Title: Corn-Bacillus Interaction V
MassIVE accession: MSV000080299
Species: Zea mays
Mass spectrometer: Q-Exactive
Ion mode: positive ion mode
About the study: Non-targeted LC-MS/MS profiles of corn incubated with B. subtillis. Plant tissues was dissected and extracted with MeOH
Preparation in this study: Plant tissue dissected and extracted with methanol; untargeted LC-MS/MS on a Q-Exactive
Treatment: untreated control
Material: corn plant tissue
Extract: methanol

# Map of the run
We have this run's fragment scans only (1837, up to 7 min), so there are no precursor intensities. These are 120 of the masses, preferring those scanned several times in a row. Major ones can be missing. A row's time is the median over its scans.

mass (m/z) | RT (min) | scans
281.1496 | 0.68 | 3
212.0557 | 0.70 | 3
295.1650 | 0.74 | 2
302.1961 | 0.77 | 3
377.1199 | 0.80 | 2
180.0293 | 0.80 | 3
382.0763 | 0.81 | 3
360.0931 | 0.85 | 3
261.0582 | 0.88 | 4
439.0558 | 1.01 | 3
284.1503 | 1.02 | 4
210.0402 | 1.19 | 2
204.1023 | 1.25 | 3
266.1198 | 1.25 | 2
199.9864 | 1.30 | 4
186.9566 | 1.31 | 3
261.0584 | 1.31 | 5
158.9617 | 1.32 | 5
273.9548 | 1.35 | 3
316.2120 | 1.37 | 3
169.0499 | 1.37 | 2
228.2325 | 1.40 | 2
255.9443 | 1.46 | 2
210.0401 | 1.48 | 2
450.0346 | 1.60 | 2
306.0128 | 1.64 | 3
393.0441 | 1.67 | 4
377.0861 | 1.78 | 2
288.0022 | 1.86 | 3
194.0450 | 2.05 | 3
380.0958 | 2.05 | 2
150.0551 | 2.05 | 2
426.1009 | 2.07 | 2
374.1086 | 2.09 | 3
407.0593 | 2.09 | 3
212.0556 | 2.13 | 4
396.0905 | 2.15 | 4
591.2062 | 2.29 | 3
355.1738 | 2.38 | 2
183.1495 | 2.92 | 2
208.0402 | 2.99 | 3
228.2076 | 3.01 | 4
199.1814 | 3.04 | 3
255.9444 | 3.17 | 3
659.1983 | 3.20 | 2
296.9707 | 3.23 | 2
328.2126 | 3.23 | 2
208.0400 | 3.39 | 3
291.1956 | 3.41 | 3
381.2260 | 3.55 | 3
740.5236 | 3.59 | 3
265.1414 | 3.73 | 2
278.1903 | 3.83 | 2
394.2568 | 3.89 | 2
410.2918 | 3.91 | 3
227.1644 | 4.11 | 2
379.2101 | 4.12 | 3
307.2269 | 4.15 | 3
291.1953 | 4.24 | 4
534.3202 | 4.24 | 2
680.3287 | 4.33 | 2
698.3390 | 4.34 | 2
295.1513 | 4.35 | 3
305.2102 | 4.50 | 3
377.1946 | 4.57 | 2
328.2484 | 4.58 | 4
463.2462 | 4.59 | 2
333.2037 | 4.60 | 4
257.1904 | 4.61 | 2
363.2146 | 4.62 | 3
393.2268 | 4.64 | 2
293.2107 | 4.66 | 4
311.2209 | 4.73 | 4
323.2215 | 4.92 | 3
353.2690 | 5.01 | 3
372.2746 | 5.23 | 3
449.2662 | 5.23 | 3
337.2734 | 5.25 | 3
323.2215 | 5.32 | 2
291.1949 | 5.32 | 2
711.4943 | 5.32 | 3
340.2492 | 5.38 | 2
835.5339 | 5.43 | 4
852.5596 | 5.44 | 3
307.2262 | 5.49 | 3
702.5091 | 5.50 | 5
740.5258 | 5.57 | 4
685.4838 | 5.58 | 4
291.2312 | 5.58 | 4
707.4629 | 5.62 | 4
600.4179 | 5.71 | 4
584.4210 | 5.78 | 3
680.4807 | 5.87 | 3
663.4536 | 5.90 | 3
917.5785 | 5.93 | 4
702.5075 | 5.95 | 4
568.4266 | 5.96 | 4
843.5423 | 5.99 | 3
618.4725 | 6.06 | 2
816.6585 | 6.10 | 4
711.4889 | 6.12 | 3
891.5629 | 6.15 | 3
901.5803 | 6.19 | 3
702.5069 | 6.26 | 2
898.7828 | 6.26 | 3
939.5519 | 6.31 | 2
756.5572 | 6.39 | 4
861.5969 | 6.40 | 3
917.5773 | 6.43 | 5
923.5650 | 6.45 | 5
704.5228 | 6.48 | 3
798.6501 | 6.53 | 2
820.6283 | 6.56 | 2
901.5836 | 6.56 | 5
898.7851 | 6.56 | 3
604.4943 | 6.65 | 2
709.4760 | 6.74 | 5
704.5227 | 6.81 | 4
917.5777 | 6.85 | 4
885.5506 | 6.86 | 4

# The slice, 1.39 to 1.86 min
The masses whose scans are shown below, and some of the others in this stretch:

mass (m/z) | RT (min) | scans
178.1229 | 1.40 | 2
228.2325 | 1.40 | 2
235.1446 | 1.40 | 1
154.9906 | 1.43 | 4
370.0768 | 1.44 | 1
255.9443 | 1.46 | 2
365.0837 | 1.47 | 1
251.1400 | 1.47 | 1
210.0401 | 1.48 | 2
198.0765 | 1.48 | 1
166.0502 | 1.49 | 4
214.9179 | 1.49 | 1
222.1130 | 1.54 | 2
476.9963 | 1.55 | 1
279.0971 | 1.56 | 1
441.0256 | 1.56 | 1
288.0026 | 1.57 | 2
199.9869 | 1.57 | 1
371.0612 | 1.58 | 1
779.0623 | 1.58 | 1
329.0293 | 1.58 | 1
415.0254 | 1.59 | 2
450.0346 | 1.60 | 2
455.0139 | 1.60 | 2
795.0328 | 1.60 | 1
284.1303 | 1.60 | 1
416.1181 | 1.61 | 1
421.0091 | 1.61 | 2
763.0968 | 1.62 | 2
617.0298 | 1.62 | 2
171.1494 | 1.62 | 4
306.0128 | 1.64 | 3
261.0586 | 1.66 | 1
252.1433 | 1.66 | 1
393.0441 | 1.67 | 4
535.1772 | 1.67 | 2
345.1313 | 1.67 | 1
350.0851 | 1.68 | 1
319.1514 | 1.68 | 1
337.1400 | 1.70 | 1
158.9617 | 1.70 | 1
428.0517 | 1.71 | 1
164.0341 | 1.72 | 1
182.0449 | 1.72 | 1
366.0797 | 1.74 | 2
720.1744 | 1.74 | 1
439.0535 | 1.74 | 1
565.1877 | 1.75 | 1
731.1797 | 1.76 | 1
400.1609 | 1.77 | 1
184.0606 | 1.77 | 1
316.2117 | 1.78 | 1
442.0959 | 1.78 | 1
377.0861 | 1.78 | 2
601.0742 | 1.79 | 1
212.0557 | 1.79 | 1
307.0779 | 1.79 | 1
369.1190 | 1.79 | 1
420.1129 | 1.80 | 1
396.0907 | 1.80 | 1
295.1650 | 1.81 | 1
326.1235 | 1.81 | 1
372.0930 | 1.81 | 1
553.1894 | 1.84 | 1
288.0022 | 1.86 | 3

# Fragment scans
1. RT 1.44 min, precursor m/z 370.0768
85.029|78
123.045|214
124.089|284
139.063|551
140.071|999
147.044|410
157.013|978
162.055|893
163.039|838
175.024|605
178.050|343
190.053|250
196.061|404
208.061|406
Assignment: Ion C15H16NO10+, likely [M+H]+ of C15H15NO10; structure open. (p = 0.75).
Peak formulas, by exact mass: 85.029 C4H5O2+ | 139.063 C7H9NO2+• | 140.071 C7H10NO2+ | 147.044 C9H7O2+ | 157.013 C6H5O5+ | 162.055 C9H8NO2+ | 163.039 C9H7O3+ | 175.024 C6H7O6+ (C9H9NO4 lost) | 178.050 C9H8NO3+ (C6H8O7 lost) | 196.061 C9H10NO4+ (C6H6O6 lost) | 208.061 C10H10NO4+ (C5H6O6 lost)

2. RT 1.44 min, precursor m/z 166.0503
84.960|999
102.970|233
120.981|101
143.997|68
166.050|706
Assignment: Likely calcium adduct ion: CaC2H12N3O3+. (p = 0.59)

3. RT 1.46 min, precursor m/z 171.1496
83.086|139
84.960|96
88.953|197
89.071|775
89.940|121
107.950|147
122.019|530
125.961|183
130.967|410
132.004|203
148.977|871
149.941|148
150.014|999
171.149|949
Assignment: Tentative composition C9H19N2O+. A better scan would help confirm this. Much of the strong signal is not assigned to this ion.

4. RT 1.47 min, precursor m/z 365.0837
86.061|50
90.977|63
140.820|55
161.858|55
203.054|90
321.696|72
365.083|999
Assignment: Tentative composition C15H18NaO9+. A better scan would help confirm this.

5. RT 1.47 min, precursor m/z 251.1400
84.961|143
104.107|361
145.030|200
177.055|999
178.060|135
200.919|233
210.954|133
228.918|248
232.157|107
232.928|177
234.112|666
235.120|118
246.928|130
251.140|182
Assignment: [M+H]+ of C13H18N2O3; best candidate, uncertain: COc1cc(C=CC(=O)NCCCN)ccc1O. (p = 0.51). Class: Cinnamic acids and derivatives.
Chance of each structure for C13H18N2O3 [M+H]+: 0.51 COc1cc(C=CC(=O)NCCCN)ccc1O | 0.05 COc1ccc(C=CC(=O)NCCCN)cc1O (in silico) | 0.44 none of these
Peak formulas, by exact mass: 104.107 C5H14NO+ (C8H5NO2 lost) | 177.055 C10H9O3+ (C3H10N2 lost) | 234.112 C13H16NO3+ (NH3 lost) | 235.120 C13H17NO3+• | 251.140 precursor

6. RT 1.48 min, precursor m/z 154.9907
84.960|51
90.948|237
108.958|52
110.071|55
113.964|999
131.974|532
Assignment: Likely inorganic or metal-containing ion. (p = 0.80)

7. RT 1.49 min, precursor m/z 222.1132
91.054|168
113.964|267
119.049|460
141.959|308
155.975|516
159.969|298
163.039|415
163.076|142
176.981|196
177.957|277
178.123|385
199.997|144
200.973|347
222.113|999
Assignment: Composition C12H16NO3+; not identified further.

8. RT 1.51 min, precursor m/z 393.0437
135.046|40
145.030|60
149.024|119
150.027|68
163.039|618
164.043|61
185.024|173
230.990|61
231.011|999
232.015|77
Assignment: [M+Na]+ of C15H14O11; best candidate, uncertain: 2-O-Caffeoylhydroxycitric acid, O=C(O)CC(O)(C(=O)O)C(OC(=O)C=Cc1ccc(O)c(O)c1)C(=O)O. (p = 0.59).
Chance of each structure for C15H14O11 [M+Na]+: 0.59 2-O-Caffeoylhydroxycitric acid, O=C(O)CC(O)(C(=O)O)C(OC(=O)C=Cc1ccc(O)c(O)c1)C(=O)O | 0.41 none of these
Peak formulas, by exact mass: 149.024 C8H5O3+ | 163.039 C9H7O3+ | 231.011 C6H8NaO8+ (C9H6O3 lost)

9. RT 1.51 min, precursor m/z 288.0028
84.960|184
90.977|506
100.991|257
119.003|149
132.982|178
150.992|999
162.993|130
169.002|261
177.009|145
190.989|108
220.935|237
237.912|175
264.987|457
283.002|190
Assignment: Likely calcium adduct ion: CaC9H9N2O5Na+. (p = 0.73)

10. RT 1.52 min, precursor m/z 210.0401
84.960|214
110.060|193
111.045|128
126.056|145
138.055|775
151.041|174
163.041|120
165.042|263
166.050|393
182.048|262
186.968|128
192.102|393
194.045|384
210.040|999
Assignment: Composition C9H8NO5+; not identified further. A better scan would help confirm this.

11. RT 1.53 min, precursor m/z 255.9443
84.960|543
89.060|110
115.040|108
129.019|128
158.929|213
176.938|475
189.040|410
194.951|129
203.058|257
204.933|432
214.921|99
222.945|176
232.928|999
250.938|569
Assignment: Likely inorganic or metal-containing ion. (p = 0.80)

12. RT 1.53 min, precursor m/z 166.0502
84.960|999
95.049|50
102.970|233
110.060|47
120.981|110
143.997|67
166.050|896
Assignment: Likely calcium adduct ion: CaC2H12N3O3+. (p = 0.59)

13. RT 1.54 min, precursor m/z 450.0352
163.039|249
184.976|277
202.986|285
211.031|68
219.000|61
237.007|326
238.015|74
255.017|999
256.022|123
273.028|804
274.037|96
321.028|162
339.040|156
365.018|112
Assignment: Candidate ion formulas, none certain: C17H18Cl2NO9+ 0.09.

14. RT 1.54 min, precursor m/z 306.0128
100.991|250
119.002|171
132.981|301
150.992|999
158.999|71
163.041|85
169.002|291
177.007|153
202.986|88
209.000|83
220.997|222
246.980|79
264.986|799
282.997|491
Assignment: Likely iron adduct ion: FeC6H15N2O7Na+. (p = 0.83)

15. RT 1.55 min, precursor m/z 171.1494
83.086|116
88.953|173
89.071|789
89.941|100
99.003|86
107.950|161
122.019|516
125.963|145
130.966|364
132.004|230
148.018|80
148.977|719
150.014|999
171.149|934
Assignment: Tentative composition C9H19N2O+. May be an in-source fragment. Much of the strong signal is not assigned to this ion.

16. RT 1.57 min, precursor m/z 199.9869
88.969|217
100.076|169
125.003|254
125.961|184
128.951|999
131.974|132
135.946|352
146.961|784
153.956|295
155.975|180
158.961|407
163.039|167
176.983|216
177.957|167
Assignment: Likely inorganic or metal-containing ion. (p = 0.80)

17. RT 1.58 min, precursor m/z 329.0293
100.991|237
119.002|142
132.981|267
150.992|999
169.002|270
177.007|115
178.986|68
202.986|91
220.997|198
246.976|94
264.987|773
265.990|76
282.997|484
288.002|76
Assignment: Likely calcium adduct ion: CaC10H13N2O8+. (p = 0.66)

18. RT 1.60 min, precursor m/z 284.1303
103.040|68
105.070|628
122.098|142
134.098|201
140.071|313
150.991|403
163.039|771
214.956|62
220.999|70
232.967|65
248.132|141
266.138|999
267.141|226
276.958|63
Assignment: Low-mass fragments fit 105.070 C8H9+, 103.040 C4H7O3+.

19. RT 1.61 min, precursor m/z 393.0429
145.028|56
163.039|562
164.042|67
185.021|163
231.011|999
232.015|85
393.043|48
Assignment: [M+Na]+ of C15H14O11; best candidate, uncertain: 2-O-Caffeoylhydroxycitric acid, O=C(O)CC(O)(C(=O)O)C(OC(=O)C=Cc1ccc(O)c(O)c1)C(=O)O. (p = 0.58).
Chance of each structure for C15H14O11 [M+Na]+: 0.58 2-O-Caffeoylhydroxycitric acid, O=C(O)CC(O)(C(=O)O)C(OC(=O)C=Cc1ccc(O)c(O)c1)C(=O)O | 0.42 none of these
Peak formulas, by exact mass: 145.028 C9H5O2+ | 163.039 C9H7O3+ | 185.021 C9H6NaO3+ | 231.011 C6H8NaO8+ (C9H6O3 lost) | 393.043 precursor

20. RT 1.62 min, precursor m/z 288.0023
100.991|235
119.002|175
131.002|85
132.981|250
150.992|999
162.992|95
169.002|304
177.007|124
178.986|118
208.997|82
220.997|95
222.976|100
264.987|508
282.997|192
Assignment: Likely calcium adduct ion: CaC9H9N2O5Na+. (p = 0.73)

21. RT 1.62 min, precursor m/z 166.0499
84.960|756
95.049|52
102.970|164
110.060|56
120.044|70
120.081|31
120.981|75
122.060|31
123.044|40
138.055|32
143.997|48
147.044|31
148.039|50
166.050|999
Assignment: Likely calcium adduct ion: CaC2H12N3O3+. (p = 0.59)

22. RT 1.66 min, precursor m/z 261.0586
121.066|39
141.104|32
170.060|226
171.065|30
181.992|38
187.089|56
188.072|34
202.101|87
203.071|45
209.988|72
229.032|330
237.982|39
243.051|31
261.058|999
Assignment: Tentative composition C8H14NaO8+.

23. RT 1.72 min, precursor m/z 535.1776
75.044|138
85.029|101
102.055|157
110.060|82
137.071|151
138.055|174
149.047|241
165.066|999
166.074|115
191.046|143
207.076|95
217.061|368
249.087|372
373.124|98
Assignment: Low-mass fragments fit 102.055 C4H8NO2+, 85.029 C4H5O2+, 75.044 C3H7O2+.

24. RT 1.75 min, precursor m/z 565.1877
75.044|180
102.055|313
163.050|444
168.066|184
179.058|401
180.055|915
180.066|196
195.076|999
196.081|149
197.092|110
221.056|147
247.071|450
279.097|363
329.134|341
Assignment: Tentative composition C22H33N2O15+. Another ion of the same compound would help confirm this. (p = 0.59).
Peak formulas, by exact mass: 75.044 C3H7O2+ | 102.055 C4H8NO2+ | 163.050 C8H7N2O2+ | 168.066 C8H10NO3+ | 179.058 C9H9NO3+• | 180.066 C9H10NO3+ | 195.076 C9H11N2O3+ | 197.092 C9H13N2O3+ | 221.056 C10H9N2O4+ | 247.071 C12H11N2O4+ | 279.097 C13H15N2O5+ | 329.134 C14H21N2O7+

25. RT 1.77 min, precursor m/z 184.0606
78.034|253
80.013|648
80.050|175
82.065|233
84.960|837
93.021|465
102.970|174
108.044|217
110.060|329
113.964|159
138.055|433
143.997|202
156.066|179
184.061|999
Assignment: Ion C8H10NO4+, likely [M+H]+ of C8H9NO4; structure open. (p = 0.98).
Chance of each structure for C8H9NO4 [M+H]+: 0.10 3,6-dimethoxypyridine-2-carboxylic acid, COc1ccc(OC)c(C(=O)O)n1 | 0.03 5,6-dimethoxypyridine-2-carboxylic acid, COc1ccc(C(=O)O)nc1OC | 0.87 none of these
Peak formulas, by exact mass: 78.034 C5H4N+ (C3H6O4 lost) | 80.013 C4H2NO+ (C4H8O3 lost) | 80.050 C5H6N+ (C3H4O4 lost) | 82.065 C5H8N+ (C3H2O4 lost) | 93.021 C5H3NO+• | 108.044 C6H6NO+ (C2H4O3 lost) | 110.060 C6H8NO+ (C2H2O3 lost) | 138.055 C7H8NO2+ (CH2O2 lost) | 156.066 C7H10NO3+ (CO lost) | 184.061 precursor

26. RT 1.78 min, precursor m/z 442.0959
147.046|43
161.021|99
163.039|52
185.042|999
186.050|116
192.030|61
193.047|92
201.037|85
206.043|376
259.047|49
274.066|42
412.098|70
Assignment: Candidate ion formulas, none certain: C14H24N3O9S2+ 0.08.

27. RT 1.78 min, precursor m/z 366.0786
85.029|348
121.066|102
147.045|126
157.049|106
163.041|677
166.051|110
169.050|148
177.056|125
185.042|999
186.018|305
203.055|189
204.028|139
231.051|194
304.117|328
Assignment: Candidate ion formulas, none certain: C14H17NNaO9+ 0.08. Low-mass fragments fit 85.029 C4H5O2+.

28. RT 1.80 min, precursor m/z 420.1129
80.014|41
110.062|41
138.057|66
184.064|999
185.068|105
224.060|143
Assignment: Unknown.

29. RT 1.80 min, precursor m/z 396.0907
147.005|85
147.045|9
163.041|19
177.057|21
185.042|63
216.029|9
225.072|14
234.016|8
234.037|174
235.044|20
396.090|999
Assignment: Tentatively DIMBOA + O-Hex, COc1ccc2c(c1)OC(OC1OC(CO)C(O)C(O)C1O)C(=O)N2O or a related isomer (C15H19NO10, [M+Na]+). (p = 0.52).
Peak formulas, by exact mass: 147.005 C6H4NaO3+ | 147.045 C9H7O2+ | 177.057 C13H7N+• | 185.042 C6H10NaO5+ | 216.029 C11H6NO4+ | 234.037 C9H9NNaO5+ (C6H10O5 lost) | 396.090 precursor

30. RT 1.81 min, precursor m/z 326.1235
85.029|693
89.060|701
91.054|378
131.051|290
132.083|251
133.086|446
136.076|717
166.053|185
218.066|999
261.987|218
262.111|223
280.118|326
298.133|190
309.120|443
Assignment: Ion C15H20NO7+, likely [M+H]+ of C15H19NO7; structure open. (p = 0.79). Class: Carboxylic acids and derivatives.
Chance of each structure: 0.21 O=C(O)C(Cc1ccccc1)N=CC1(O)OCC(O)C(O)C1O as [M+H]+ | 0.17 O=C(O)C(Cc1ccccc1)NCC(O)C(O)C(O)C(O)C(=O)O as [M+H-H2O]+ | 0.62 none of these
Peak formulas, by exact mass: 85.029 C4H5O2+ | 89.060 C4H9O2+ | 91.054 C7H7+ | 133.086 C6H13O3+ (C9H7NO4 lost) | 136.076 C8H10NO+ (C7H10O6 lost) | 218.066 C8H12NO6+ (C7H8O lost) | 280.118 C14H18NO5+ (CH2O2 lost) | 309.120 C15H19NO6+•

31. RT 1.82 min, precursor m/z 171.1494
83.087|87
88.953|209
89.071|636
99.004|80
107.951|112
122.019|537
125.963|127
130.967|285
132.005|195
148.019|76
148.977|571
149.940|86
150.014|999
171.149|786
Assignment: Tentative composition C9H19N2O+. The call may need more than this one scan. Much of the strong signal is not assigned to this ion.

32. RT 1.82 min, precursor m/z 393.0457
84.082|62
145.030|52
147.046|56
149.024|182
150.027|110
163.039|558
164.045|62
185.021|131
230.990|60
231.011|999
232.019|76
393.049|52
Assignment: [M+Na]+ of C15H14O11; best candidate, uncertain: 2-O-Caffeoylhydroxycitric acid, O=C(O)CC(O)(C(=O)O)C(OC(=O)C=Cc1ccc(O)c(O)c1)C(=O)O. (p = 0.58).
Chance of each structure for C15H14O11 [M+Na]+: 0.58 2-O-Caffeoylhydroxycitric acid, O=C(O)CC(O)(C(=O)O)C(OC(=O)C=Cc1ccc(O)c(O)c1)C(=O)O | 0.42 none of these
Peak formulas, by exact mass: 149.024 C8H5O3+ | 163.039 C9H7O3+ | 185.021 C9H6NaO3+ | 231.011 C6H8NaO8+ (C9H6O3 lost)

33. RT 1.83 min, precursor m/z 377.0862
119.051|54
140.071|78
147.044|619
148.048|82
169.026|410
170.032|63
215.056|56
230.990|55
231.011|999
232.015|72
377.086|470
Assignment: [M+Na]+ of C16H18O9; best candidate, uncertain: Chlorogenic Acid, O=C(C=Cc1ccc(O)c(O)c1)OC1CC(O)(C(=O)O)CC(O)C1O. (p = 0.60). Class: Organooxygen compounds.
Chance of each structure for C16H18O9 [M+Na]+: 0.60 Chlorogenic Acid, O=C(C=Cc1ccc(O)c(O)c1)OC1CC(O)(C(=O)O)CC(O)C1O | 0.09 Cryptochlorogenic acid, O=C(C=Cc1ccc(O)c(O)c1)OC1C(O)CC(O)(C(=O)O)CC1O | 0.03 1-Caffeoylquinic acid, O=C(C=Cc1ccc(O)c(O)c1)OC1(C(=O)O)CC(O)C(O)C(O)C1 | 0.28 none of these
Peak formulas, by exact mass: 147.044 C9H7O2+ | 169.026 C9H6NaO2+ | 215.056 C9H11O6+ (C7H7NaO3 lost) | 231.011 C6H8NaO8+ (C10H10O lost) | 377.086 precursor

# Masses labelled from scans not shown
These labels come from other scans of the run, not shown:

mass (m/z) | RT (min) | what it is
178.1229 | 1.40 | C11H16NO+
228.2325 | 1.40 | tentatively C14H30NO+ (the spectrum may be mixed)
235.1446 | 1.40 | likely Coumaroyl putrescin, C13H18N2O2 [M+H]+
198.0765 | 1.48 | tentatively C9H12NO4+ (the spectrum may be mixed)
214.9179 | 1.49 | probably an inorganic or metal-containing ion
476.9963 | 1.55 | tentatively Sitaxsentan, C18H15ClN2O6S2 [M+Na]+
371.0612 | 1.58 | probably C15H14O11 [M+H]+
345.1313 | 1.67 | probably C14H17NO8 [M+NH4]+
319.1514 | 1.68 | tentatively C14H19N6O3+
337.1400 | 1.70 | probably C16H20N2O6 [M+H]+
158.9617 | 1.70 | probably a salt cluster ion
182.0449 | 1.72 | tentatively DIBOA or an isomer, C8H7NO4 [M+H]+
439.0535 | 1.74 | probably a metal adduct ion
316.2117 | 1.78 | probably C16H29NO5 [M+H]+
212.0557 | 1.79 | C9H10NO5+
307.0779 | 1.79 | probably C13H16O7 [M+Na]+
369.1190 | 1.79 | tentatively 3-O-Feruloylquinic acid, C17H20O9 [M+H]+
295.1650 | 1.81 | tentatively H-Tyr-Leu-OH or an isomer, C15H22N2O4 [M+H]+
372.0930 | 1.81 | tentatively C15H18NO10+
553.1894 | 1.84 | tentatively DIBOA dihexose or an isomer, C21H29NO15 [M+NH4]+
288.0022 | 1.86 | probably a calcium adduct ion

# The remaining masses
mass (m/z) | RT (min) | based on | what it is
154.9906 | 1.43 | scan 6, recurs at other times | probably an inorganic or metal-containing ion (perhaps background, or a peak's tail)
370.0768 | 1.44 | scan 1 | probably C15H15NO10 [M+H]+
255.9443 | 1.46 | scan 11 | probably an inorganic or metal-containing ion
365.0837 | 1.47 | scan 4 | tentatively C15H18NaO9+
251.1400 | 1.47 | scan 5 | tentatively COc1cc(C=CC(=O)NCCCN)ccc1O, C13H18N2O3 [M+H]+
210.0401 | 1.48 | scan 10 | probably C9H8NO5+
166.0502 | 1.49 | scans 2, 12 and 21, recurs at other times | probably a calcium adduct ion (perhaps background, or a peak's tail)
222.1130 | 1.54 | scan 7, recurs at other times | probably C12H16NO3+ (perhaps background, or a peak's tail)
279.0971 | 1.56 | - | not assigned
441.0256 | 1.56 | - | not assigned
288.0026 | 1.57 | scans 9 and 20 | probably a calcium adduct ion
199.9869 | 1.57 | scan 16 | probably an inorganic or metal-containing ion
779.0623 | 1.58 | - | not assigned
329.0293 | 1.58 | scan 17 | probably a calcium adduct ion
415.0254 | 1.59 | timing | probably [M+2Na-H]+ of the molecule that gives 393.0441 (tentatively 2-O-Caffeoylhydroxycitric acid)
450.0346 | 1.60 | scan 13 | not assigned
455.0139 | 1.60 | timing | probably [M+H]+ of the molecule that gives 476.9963 (tentatively Sitaxsentan)
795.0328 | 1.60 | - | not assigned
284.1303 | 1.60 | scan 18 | not assigned
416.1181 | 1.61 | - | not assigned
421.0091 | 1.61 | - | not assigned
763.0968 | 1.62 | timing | probably [2M+Na]+ of the molecule that gives 393.0441 (tentatively 2-O-Caffeoylhydroxycitric acid)
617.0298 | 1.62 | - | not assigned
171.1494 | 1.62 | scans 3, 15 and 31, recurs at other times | tentatively C9H19N2O+ (the spectrum may be mixed) (perhaps background, or a peak's tail)
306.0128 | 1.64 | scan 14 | probably an iron adduct ion
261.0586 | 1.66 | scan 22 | tentatively C8H14NaO8+
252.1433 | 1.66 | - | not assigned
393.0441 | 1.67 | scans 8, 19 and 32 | tentatively 2-O-Caffeoylhydroxycitric acid, C15H14O11 [M+Na]+
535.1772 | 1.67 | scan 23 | not assigned
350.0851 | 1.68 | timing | probably [M+Na]+ of the molecule that gives 345.1313 (C14H17NO8)
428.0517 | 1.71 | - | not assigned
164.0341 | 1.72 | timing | probably [M+H-H2O]+ of the molecule that gives 182.0449 (tentatively DIBOA or an isomer)
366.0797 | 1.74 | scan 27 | not assigned
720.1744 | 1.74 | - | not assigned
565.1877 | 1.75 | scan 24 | tentatively C22H33N2O15+
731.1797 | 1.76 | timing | probably [2M+Na]+ of the molecule that gives 377.0861 (tentatively Chlorogenic Acid)
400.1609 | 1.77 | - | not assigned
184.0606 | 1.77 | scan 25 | probably C8H9NO4 [M+H]+
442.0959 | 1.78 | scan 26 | not assigned
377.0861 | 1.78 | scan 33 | tentatively Chlorogenic Acid, C16H18O9 [M+Na]+
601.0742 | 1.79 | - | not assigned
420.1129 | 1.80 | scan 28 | not assigned
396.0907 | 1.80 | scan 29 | tentatively DIMBOA + O-Hex or an isomer, C15H19NO10 [M+Na]+
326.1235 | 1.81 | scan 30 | probably C15H19NO7 [M+H]+

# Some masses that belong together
- At 1.55 min, 2 masses probably come from one molecule, tentatively Sitaxsentan (C18H15ClN2O6S2): 476.9963 [M+Na]+ and 455.0139 [M+H]+.
- At 1.67 min, 3 masses probably come from one molecule, tentatively 2-O-Caffeoylhydroxycitric acid (C15H14O11): 393.0441 [M+Na]+, 415.0254 [M+2Na-H]+ and 763.0968 [2M+Na]+.
- At 1.67 min, 2 masses probably come from one molecule, C14H17NO8: 345.1313 [M+NH4]+ and 350.0851 [M+Na]+.
- At 1.72 min, 2 masses probably come from one molecule, tentatively DIBOA or an isomer (C8H7NO4): 182.0449 [M+H]+ and 164.0341 [M+H-H2O]+.
- At 1.78 min, 2 masses probably come from one molecule, tentatively Chlorogenic Acid (C16H18O9): 377.0861 [M+Na]+ and 731.1797 [2M+Na]+.